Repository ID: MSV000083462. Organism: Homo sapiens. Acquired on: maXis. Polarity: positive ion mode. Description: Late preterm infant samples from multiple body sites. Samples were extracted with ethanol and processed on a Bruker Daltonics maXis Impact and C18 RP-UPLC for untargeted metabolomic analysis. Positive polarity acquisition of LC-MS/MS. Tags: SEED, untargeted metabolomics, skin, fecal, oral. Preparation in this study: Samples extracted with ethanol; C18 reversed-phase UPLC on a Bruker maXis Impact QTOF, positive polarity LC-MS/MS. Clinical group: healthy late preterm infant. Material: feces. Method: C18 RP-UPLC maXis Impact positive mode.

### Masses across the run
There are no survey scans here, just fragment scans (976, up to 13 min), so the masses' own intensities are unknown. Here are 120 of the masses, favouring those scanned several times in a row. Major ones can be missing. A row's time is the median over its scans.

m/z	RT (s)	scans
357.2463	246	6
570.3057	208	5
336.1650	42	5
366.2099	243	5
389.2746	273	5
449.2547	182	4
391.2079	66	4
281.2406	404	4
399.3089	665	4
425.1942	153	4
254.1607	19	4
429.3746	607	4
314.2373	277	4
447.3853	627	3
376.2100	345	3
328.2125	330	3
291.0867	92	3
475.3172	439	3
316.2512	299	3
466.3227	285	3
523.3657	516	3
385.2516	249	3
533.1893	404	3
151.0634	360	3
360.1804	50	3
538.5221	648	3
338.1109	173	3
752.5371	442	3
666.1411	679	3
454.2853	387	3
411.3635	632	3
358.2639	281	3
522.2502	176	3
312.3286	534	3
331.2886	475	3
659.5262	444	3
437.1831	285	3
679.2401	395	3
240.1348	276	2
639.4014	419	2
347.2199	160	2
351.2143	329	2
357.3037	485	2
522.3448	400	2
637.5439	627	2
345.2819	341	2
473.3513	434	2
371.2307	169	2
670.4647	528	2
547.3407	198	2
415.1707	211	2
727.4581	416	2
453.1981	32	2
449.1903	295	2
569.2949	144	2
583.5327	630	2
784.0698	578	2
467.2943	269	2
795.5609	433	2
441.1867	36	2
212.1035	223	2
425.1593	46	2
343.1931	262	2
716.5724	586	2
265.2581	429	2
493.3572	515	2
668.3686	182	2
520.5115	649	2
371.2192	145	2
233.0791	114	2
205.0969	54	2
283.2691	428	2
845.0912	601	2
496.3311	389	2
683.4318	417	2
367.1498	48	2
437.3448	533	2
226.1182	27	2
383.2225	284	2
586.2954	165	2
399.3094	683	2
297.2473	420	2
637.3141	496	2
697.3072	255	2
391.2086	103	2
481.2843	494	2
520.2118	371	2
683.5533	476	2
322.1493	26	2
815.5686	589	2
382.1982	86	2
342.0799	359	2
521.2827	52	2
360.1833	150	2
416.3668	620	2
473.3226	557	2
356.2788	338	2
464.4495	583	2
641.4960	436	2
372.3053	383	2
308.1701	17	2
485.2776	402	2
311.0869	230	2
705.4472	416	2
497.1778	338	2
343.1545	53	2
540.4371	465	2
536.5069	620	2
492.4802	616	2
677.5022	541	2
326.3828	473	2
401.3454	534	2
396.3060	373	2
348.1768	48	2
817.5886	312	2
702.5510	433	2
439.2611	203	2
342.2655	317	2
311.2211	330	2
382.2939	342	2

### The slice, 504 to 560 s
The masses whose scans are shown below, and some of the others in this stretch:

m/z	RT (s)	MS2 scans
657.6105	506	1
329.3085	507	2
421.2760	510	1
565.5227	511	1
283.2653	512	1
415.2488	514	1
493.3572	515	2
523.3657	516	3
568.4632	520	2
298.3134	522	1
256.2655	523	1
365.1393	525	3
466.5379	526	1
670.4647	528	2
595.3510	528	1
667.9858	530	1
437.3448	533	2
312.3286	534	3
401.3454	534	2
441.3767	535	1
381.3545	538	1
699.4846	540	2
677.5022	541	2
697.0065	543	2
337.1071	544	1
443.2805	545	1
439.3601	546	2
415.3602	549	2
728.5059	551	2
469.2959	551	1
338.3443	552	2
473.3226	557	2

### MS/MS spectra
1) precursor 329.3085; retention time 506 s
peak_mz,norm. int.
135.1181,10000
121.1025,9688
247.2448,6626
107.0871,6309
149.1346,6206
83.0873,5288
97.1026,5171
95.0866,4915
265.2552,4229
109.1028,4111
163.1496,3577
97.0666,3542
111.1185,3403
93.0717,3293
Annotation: Likely formula C20H40O3 ([M+H]+, ion C20H41O3+). Confidence 0.80.
Possible structures for C20H40O3 [M+H]+ (probability):
ethyl 18-hydroxyoctadecanoate, CCOC(=O)CCCCCCCCCCCCCCCCCO 7%
ethyl 12-hydroxyoctadecanoate, CCCCCCC(O)CCCCCCCCCCC(=O)OCC 5%
ethyl 10-hydroxyoctadecanoate, CCCCCCCCC(O)CCCCCCCCC(=O)OCC 3%
ethyl 9-hydroxyoctadecanoate, CCCCCCCCCC(O)CCCCCCCC(=O)OCC 3%
none of these 82%
Annotated peaks:
83.0873 C6H11+
93.0717 C7H9+
95.0866 C7H11+
97.0666 C6H9O+
97.1026 C7H13+
107.0871 C8H11+
109.1028 C8H13+
111.1185 C8H15+
121.1025 C9H13+
135.1181 C10H15+
149.1346 C11H17+
163.1496 C12H19+
247.2448 C18H31+
265.2552 C18H33O+

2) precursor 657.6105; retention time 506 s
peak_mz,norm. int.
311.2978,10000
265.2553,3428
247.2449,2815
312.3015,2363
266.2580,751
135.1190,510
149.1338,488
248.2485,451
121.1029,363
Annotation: Tentative composition C40H81O6+. A better scan would help confirm this. Confidence 0.72.
Annotated peaks:
135.1190 C10H15+
149.1338 C11H17+
247.2449 C18H31+
265.2553 C18H33O+
311.2978 C20H39O2+

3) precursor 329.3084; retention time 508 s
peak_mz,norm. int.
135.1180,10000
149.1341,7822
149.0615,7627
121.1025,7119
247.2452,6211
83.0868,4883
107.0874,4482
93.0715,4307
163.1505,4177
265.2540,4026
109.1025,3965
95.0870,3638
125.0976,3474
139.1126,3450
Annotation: Likely formula C20H40O3 ([M+H]+, ion C20H41O3+). Confidence 0.80.
Possible structures for C20H40O3 [M+H]+ (probability):
ethyl 18-hydroxyoctadecanoate, CCOC(=O)CCCCCCCCCCCCCCCCCO 7%
ethyl 12-hydroxyoctadecanoate, CCCCCCC(O)CCCCCCCCCCC(=O)OCC 5%
ethyl 10-hydroxyoctadecanoate, CCCCCCCCC(O)CCCCCCCCC(=O)OCC 3%
ethyl 9-hydroxyoctadecanoate, CCCCCCCCCC(O)CCCCCCCC(=O)OCC 3%
none of these 82%
Annotated peaks:
83.0868 C6H11+
93.0715 C7H9+
95.0870 C7H11+
107.0874 C8H11+
109.1025 C8H13+
121.1025 C9H13+
125.0976 C8H13O+
135.1180 C10H15+
139.1126 C9H15O+
149.1341 C11H17+
163.1505 C12H19+
247.2452 C18H31+
265.2540 C18H33O+

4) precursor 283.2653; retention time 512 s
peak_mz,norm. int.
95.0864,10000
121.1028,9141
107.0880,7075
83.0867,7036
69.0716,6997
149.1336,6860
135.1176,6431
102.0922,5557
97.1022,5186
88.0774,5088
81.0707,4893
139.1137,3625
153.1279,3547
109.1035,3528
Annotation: Tentative composition C18H35O2+. A better scan would help confirm this. Confidence 0.70.
Annotated peaks:
69.0716 C5H9+
81.0707 C6H9+
83.0867 C6H11+
95.0864 C7H11+
97.1022 C7H13+
121.1028 C9H13+
135.1176 C10H15+
139.1137 C9H15O+
149.1336 C11H17+
153.1279 C10H17O+

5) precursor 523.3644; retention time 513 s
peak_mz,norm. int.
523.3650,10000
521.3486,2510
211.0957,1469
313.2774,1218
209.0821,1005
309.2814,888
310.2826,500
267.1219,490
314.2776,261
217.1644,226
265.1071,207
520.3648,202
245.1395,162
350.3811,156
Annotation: Tentative composition C28H52NaO7+. Confidence 0.81.
Annotated peaks:
209.0821 C11H13O4+
309.2814 C20H37O2+
313.2774 C19H37O3+
523.3650 precursor

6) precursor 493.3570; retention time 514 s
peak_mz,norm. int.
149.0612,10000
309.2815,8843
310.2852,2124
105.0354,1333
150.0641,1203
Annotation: Likely formula C29H48O6 ([M+H]+, ion C29H49O6+). Confidence 0.98.
Possible structures for C29H48O6 [M+H]+ (probability):
CCCCCCC(O)CCCCCCCCCCC(=O)OCCOCCOC(=O)c1ccccc1 (in silico) 20%
none of these 80%
Annotated peaks:
105.0354 C7H5O+
149.0612 C9H9O2+
309.2815 C20H37O2+

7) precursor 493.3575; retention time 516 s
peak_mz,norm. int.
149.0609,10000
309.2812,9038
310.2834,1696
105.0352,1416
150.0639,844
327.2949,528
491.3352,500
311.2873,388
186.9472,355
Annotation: Likely formula C29H48O6 ([M+H]+, ion C29H49O6+). A better scan would help confirm this. Confidence 0.91.
Possible structures for C29H48O6 [M+H]+ (probability):
CCCCCCC(O)CCCCCCCCCCC(=O)OCCOCCOC(=O)c1ccccc1 (in silico) 18%
none of these 82%
Annotated peaks:
105.0352 C7H5O+
149.0609 C9H9O2+
309.2812 C20H37O2+

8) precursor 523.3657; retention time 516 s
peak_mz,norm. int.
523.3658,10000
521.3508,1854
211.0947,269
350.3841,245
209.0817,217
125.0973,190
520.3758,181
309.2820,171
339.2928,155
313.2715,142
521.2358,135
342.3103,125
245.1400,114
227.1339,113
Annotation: Tentative composition C28H52NaO7+. A better scan would help confirm this.

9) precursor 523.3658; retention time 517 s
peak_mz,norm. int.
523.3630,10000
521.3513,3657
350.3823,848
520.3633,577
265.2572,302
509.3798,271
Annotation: Tentative composition C28H52NaO7+. A better scan would help confirm this.

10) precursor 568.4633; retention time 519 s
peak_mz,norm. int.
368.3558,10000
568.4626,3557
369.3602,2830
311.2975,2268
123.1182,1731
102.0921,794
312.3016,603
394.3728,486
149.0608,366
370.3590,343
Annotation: Likely formula C33H61NO6 ([M+H]+, ion C33H62NO6+). Confidence 0.88.
Possible structures for C33H61NO6 [M+H]+ (probability):
CCCCCCCCCCCCCCCCCC(=O)OCCN1C(C)(C)CC(OC(=O)CCC(=O)O)CC1(C)C (in silico) 22%
none of these 78%
Annotated peaks:
102.0921 C5H12NO+
123.1182 C9H15+
311.2975 C20H39O2+
368.3558 C23H46NO2+
394.3728 C25H48NO2+
568.4626 precursor

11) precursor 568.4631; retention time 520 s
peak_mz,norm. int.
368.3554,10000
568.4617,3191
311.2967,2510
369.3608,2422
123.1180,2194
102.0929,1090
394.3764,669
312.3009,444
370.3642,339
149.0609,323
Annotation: Likely formula C33H61NO6 ([M+H]+, ion C33H62NO6+). Confidence 0.88.
Possible structures for C33H61NO6 [M+H]+ (probability):
CCCCCCCCCCCCCCCCCC(=O)OCCN1C(C)(C)CC(OC(=O)CCC(=O)O)CC1(C)C (in silico) 22%
none of these 78%
Annotated peaks:
102.0929 C5H12NO+
123.1180 C9H15+
311.2967 C20H39O2+
368.3554 C23H46NO2+
568.4617 precursor

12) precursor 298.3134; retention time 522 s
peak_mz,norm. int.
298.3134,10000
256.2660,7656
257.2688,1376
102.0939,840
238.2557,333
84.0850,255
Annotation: Tentative composition C19H40NO+. A better scan would help confirm this. Confidence 0.56.
Annotated peaks:
238.2557 C16H32N+ (loss of C3H8O)
256.2660 C16H34NO+ (loss of C3H6)
298.3134 precursor

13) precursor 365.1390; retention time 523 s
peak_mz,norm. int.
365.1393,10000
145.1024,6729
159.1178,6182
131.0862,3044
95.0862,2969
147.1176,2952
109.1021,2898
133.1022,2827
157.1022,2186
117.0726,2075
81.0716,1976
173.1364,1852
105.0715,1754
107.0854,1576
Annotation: Tentative composition C22H21O5+. Confidence 0.64.
Annotated peaks:
81.0716 C6H9+
95.0862 C7H11+
105.0715 C8H9+
107.0854 C8H11+
109.1021 C8H13+
131.0862 C10H11+
133.1022 C10H13+
145.1024 C11H13+
147.1176 C11H15+
157.1022 C12H13+
159.1178 C12H15+
365.1393 precursor

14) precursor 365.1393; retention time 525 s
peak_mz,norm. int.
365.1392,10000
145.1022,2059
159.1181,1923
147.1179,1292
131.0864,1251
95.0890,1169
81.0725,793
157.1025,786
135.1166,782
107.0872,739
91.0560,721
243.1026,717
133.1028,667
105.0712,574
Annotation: Tentative composition C22H21O5+. Confidence 0.68.
Annotated peaks:
91.0560 C7H7+
105.0712 C8H9+
107.0872 C8H11+
131.0864 C10H11+
133.1028 C10H13+
135.1166 C10H15+
145.1022 C11H13+
147.1179 C11H15+
157.1025 C12H13+
159.1181 C12H15+
243.1026 C15H15O3+
365.1392 precursor

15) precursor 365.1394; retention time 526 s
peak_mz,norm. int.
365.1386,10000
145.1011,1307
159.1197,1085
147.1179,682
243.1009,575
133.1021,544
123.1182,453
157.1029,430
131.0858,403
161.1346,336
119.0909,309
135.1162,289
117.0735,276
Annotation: Tentative composition C20H22NaO5+. A better scan would help confirm this. Confidence 0.62.
Annotated peaks:
123.1182 C9H15+
131.0858 C10H11+
133.1021 C10H13+
147.1179 C11H15+
157.1029 C12H13+
161.1346 C12H17+
365.1386 precursor

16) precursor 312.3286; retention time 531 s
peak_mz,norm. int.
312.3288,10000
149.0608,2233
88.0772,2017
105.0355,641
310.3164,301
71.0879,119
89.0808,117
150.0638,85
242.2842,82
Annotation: The ion is C20H42NO+. A better scan would help confirm this.

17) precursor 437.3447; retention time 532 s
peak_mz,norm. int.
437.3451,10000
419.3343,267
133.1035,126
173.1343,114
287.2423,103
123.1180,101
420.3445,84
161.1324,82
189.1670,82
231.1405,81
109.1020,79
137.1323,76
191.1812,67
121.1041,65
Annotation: Tentative composition C30H45O2+. A better scan would help confirm this. Confidence 0.66.
Annotated peaks:
109.1020 C8H13+
123.1180 C9H15+
137.1323 C10H17+
161.1324 C12H17+
173.1343 C13H17+
191.1812 C14H23+
231.1405 C15H19O2+
419.3343 C30H43O+ (loss of H2O)
437.3451 precursor

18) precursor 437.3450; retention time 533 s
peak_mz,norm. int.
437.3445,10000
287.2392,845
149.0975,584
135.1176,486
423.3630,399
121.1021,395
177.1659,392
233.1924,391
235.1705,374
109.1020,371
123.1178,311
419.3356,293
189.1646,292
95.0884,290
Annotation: Tentative composition C30H45O2+. Confidence 0.89. Likely class: Prenol lipids. A better scan would help confirm this.
Annotated peaks:
109.1020 C8H13+
121.1021 C9H13+
123.1178 C9H15+
135.1176 C10H15+
149.0975 C10H13O+
177.1659 C13H21+
189.1646 C14H21+
233.1924 C16H25O+
235.1705 C15H23O2+
287.2392 C20H31O+
419.3356 C30H43O+ (loss of H2O)
437.3445 precursor

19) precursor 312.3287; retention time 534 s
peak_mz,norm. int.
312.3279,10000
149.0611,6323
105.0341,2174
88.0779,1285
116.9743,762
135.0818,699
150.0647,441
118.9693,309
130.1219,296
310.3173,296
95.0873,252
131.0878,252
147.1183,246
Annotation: Tentative composition C20H42NO+. A better scan would help confirm this.

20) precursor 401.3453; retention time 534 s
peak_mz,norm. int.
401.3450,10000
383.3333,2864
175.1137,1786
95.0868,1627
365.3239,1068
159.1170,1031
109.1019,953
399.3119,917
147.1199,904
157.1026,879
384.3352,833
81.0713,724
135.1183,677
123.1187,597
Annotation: The ion is C27H45O2+. Confidence 1.00. Likely class: Steroids and steroid derivatives.
Annotated peaks:
81.0713 C6H9+
95.0868 C7H11+
109.1019 C8H13+
123.1187 C9H15+
135.1183 C10H15+
157.1026 C12H13+
159.1170 C12H15+
175.1137 C12H15O+
365.3239 C27H41+ (loss of 2 H2O)
383.3333 C27H43O+ (loss of H2O)
401.3450 precursor

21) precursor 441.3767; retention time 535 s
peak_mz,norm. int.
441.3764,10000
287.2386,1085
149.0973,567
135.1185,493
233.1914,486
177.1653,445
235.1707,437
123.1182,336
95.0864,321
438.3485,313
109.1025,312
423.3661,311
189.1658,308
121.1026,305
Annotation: Tentative composition C30H49O2+. A better scan would help confirm this. Confidence 0.82.
Possible structures for C30H48O2 [M+H]+ (probability):
11-oxo-alpha-amyrin, CC1CCC2(C)CCC3(C)C(=CC(=O)C4C5(C)CCC(O)C(C)(C)C5CCC43C)C2C1C 11%
11-oxo-beta-amyrin, CC1(C)CCC2(C)CCC3(C)C(=CC(=O)C4C5(C)CCC(O)C(C)(C)C5CCC43C)C2C1 9%
none of these 80%
Annotated peaks:
95.0864 C7H11+
109.1025 C8H13+
121.1026 C9H13+
123.1182 C9H15+
135.1185 C10H15+
149.0973 C10H13O+
177.1653 C13H21+
189.1658 C14H21+
233.1914 C16H25O+
235.1707 C15H23O2+
287.2386 C20H31O+
423.3661 C30H47O+ (loss of H2O)
441.3764 precursor

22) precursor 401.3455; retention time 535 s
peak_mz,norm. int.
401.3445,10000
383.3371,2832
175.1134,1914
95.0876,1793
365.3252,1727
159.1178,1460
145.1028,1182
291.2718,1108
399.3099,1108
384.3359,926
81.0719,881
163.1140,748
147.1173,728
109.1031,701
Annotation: Tentative composition C27H45O2+. Confidence 0.66.
Possible structures for C27H44O2 [M+H]+ (probability):
7-Oxocholesterol, CC(C)CCCC(C)C1CCC2C3C(=O)C=C4CC(O)CCC4(C)C3CCC12C 22%
alfacalcidol, C=C1C(=CC=C2CCCC3(C)C2CCC3C(C)CCCC(C)C)CC(O)CC1O 5%
none of these 73%
Annotated peaks:
81.0719 C6H9+
95.0876 C7H11+
109.1031 C8H13+
145.1028 C11H13+
147.1173 C11H15+
159.1178 C12H15+
163.1140 C11H15O+
175.1134 C12H15O+
291.2718 C20H35O+
365.3252 C27H41+ (loss of 2 H2O)
401.3445 precursor

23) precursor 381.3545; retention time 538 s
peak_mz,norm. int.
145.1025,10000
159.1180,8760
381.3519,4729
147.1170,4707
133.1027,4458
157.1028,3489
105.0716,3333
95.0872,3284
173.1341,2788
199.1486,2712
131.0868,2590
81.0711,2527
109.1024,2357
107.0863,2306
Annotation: Likely formula C28H48O2 ([M+H-2H2O]+, ion C28H45+). Confidence 0.72.
Annotated peaks:
81.0711 C6H9+
95.0872 C7H11+
105.0716 C8H9+
107.0863 C8H11+
109.1024 C8H13+
131.0868 C10H11+
133.1027 C10H13+
145.1025 C11H13+
147.1170 C11H15+
157.1028 C12H13+
159.1180 C12H15+
173.1341 C13H17+
199.1486 C15H19+
381.3519 precursor

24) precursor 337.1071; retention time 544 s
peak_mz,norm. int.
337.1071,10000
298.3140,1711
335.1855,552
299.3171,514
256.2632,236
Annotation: Tentative composition C18H18NaO5+. A better scan would help confirm this.

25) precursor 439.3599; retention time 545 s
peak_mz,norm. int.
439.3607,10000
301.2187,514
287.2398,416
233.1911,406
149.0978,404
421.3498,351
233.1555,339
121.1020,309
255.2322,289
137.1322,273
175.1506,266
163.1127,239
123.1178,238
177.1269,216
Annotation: Tentative composition C30H47O2+. Confidence 0.83.
Annotated peaks:
121.1020 C9H13+
123.1178 C9H15+
137.1322 C10H17+
149.0978 C10H13O+
163.1127 C11H15O+
175.1506 C13H19+
177.1269 C12H17O+
233.1555 C15H21O2+
233.1911 C16H25O+
255.2322 C16H31O2+
287.2398 C20H31O+
301.2187 C20H29O2+
421.3498 C30H45O+ (loss of H2O)
439.3607 precursor

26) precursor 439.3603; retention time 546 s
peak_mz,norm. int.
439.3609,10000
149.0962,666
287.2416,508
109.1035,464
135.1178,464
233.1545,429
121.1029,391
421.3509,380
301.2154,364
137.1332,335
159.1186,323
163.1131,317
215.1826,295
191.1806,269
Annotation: Tentative composition C30H47O2+. Confidence 0.73.
Annotated peaks:
121.1029 C9H13+
135.1178 C10H15+
137.1332 C10H17+
149.0962 C10H13O+
159.1186 C12H15+
163.1131 C11H15O+
191.1806 C14H23+
215.1826 C16H23+
233.1545 C15H21O2+
301.2154 C20H29O2+
421.3509 C30H45O+ (loss of H2O)
439.3609 precursor

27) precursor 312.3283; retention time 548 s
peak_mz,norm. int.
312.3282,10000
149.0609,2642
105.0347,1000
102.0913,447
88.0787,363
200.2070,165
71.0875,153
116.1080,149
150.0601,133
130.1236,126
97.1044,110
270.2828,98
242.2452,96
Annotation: Likely formula C20H41NO ([M+H]+, ion C20H42NO+).

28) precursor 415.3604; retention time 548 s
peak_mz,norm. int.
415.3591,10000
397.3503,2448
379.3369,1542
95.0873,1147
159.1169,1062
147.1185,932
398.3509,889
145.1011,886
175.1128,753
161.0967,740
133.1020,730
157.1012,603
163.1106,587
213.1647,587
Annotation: Likely formula C28H46O2 ([M+H]+, ion C28H47O2+). A better scan would help confirm this. Confidence 0.72.
Possible structures for C28H46O2 [M+H]+ (probability):
CC(C)C(C)CCC(C)C1CCC2C3C(C=O)=C4CC(O)CCC4(C)C3CCC12C 11%
CC(CCCC(C)(C)C)C1CCC2C3C(=O)C=C4CC(O)CCC4(C)C3CCC12C 7%
7-Ketocampesterol, CC(C)C(C)CCC(C)C1CCC2C3C(=O)C=C4CC(O)CCC4(C)C3CCC12C 5%
none of these 77%
Annotated peaks:
95.0873 C7H11+
133.1020 C10H13+
145.1011 C11H13+
147.1185 C11H15+
157.1012 C12H13+
159.1169 C12H15+
161.0967 C11H13O+
163.1106 C11H15O+
175.1128 C12H15O+
213.1647 C16H21+
379.3369 C28H43+ (loss of 2 H2O)
397.3503 C28H45O+ (loss of H2O)
415.3591 precursor

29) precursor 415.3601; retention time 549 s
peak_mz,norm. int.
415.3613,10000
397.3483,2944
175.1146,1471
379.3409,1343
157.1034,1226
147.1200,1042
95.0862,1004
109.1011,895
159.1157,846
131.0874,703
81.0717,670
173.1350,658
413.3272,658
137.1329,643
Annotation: Likely formula C28H46O2 ([M+H]+, ion C28H47O2+). Confidence 0.81. Likely class: Steroids and steroid derivatives.
Possible structures for C28H46O2 [M+H]+ (probability):
CC(C)C(C)CCC(C)C1CCC2C3C(C=O)=C4CC(O)CCC4(C)C3CCC12C 17%
7-Ketocampesterol, CC(C)C(C)CCC(C)C1CCC2C3C(=O)C=C4CC(O)CCC4(C)C3CCC12C 12%
CCC(CCCC1CCC2C3C(=O)C=C4CC(O)CCC4(C)C3CCC12C)C(C)C 3%
none of these 68%
Annotated peaks:
81.0717 C6H9+
95.0862 C7H11+
109.1011 C8H13+
131.0874 C10H11+
137.1329 C10H17+
157.1034 C12H13+
159.1157 C12H15+
173.1350 C13H17+
379.3409 C28H43+ (loss of 2 H2O)
397.3483 C28H45O+ (loss of H2O)
415.3613 precursor

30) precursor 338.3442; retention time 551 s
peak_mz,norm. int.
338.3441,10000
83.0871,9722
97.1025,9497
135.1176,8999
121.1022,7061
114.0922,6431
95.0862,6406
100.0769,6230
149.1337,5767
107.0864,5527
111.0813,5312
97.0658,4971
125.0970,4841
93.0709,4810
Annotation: A weak lead: FA 22:1 amide, C22H43NO, [M+H]+. Confidence 0.98.
Annotated peaks:
83.0871 C6H11+
93.0709 C7H9+
95.0862 C7H11+
97.0658 C6H9O+
97.1025 C7H13+
100.0769 C5H10NO+
107.0864 C8H11+
111.0813 C7H11O+
114.0922 C6H12NO+
121.1022 C9H13+
125.0970 C8H13O+
135.1176 C10H15+
149.1337 C11H17+
338.3441 precursor

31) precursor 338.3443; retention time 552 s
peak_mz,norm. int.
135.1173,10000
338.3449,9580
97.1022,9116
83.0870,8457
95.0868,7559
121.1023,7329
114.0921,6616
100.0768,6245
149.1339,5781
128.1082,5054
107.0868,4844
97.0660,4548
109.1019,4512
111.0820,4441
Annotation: Likely formula C22H43NO ([M+H]+, ion C22H44NO+). Confidence 0.97. Likely class: Fatty Acyls.
Annotated peaks:
83.0870 C6H11+
95.0868 C7H11+
97.0660 C6H9O+
97.1022 C7H13+
100.0768 C5H10NO+
107.0868 C8H11+
109.1019 C8H13+
111.0820 C7H11O+
114.0921 C6H12NO+
121.1023 C9H13+
128.1082 C7H14NO+
135.1173 C10H15+
149.1339 C11H17+
338.3449 precursor

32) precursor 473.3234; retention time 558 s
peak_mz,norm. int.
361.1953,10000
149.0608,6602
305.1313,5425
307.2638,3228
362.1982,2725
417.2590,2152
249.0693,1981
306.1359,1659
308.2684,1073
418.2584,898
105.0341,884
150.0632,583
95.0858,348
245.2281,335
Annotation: Likely formula C29H45O3P ([M+H]+, ion C29H46O3P+). Confidence 0.87. Likely class: Benzene and substituted derivatives. A better scan would help confirm this.
Possible structures for C29H45O3P [M+H]+ (probability):
CC(C)(C)c1ccc(OP(C)(=O)Oc2ccc(C(C)(C)C)cc2C(C)(C)C)c(C(C)(C)C)c1 22%
bis(2,4-ditert-butylphenyl) methyl phosphite, COP(Oc1ccc(C(C)(C)C)cc1C(C)(C)C)Oc1ccc(C(C)(C)C)cc1C(C)(C)C 12%
Cc1cc(C(C)(C)C)c(OP(O)Oc2ccc(C(C)(C)C)cc2C(C)(C)C)c(C(C)(C)C)c1 10%
none of these 56%
Annotated peaks:
305.1313 C17H22O3P+
361.1953 C21H30O3P+
417.2590 C25H38O3P+ (loss of C4H8)

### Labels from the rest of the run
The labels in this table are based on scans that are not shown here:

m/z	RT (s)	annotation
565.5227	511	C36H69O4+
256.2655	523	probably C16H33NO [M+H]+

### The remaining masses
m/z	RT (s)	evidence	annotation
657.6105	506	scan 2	tentatively C40H81O6+
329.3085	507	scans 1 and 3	probably C20H40O3 [M+H]+
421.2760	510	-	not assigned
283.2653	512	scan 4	tentatively C18H35O2+
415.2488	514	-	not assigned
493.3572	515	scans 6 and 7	probably C29H48O6 [M+H]+
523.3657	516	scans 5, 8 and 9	tentatively C28H52NaO7+
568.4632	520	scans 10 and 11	probably C33H61NO6 [M+H]+
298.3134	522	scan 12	tentatively C19H40NO+
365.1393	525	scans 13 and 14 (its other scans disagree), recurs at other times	tentatively C22H21O5+ (perhaps background, or a peak's tail)
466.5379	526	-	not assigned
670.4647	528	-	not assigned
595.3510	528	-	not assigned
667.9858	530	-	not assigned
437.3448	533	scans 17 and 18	tentatively C30H45O2+
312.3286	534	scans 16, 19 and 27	probably C20H41NO [M+H]+
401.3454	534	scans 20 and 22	C27H45O2+
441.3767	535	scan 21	tentatively C30H49O2+
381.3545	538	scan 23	probably C28H48O2 [M+H-2H2O]+
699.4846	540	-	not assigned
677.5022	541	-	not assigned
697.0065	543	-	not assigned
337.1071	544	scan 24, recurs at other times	tentatively C18H18NaO5+ (perhaps background, or a peak's tail)
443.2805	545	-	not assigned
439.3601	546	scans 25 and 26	tentatively C30H47O2+
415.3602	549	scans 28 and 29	probably C28H46O2 [M+H]+
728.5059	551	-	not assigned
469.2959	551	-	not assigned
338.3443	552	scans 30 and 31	tentatively FA 22:1 amide, C22H43NO [M+H]+, usually a lab contaminant
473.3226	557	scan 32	probably C29H45O3P [M+H]+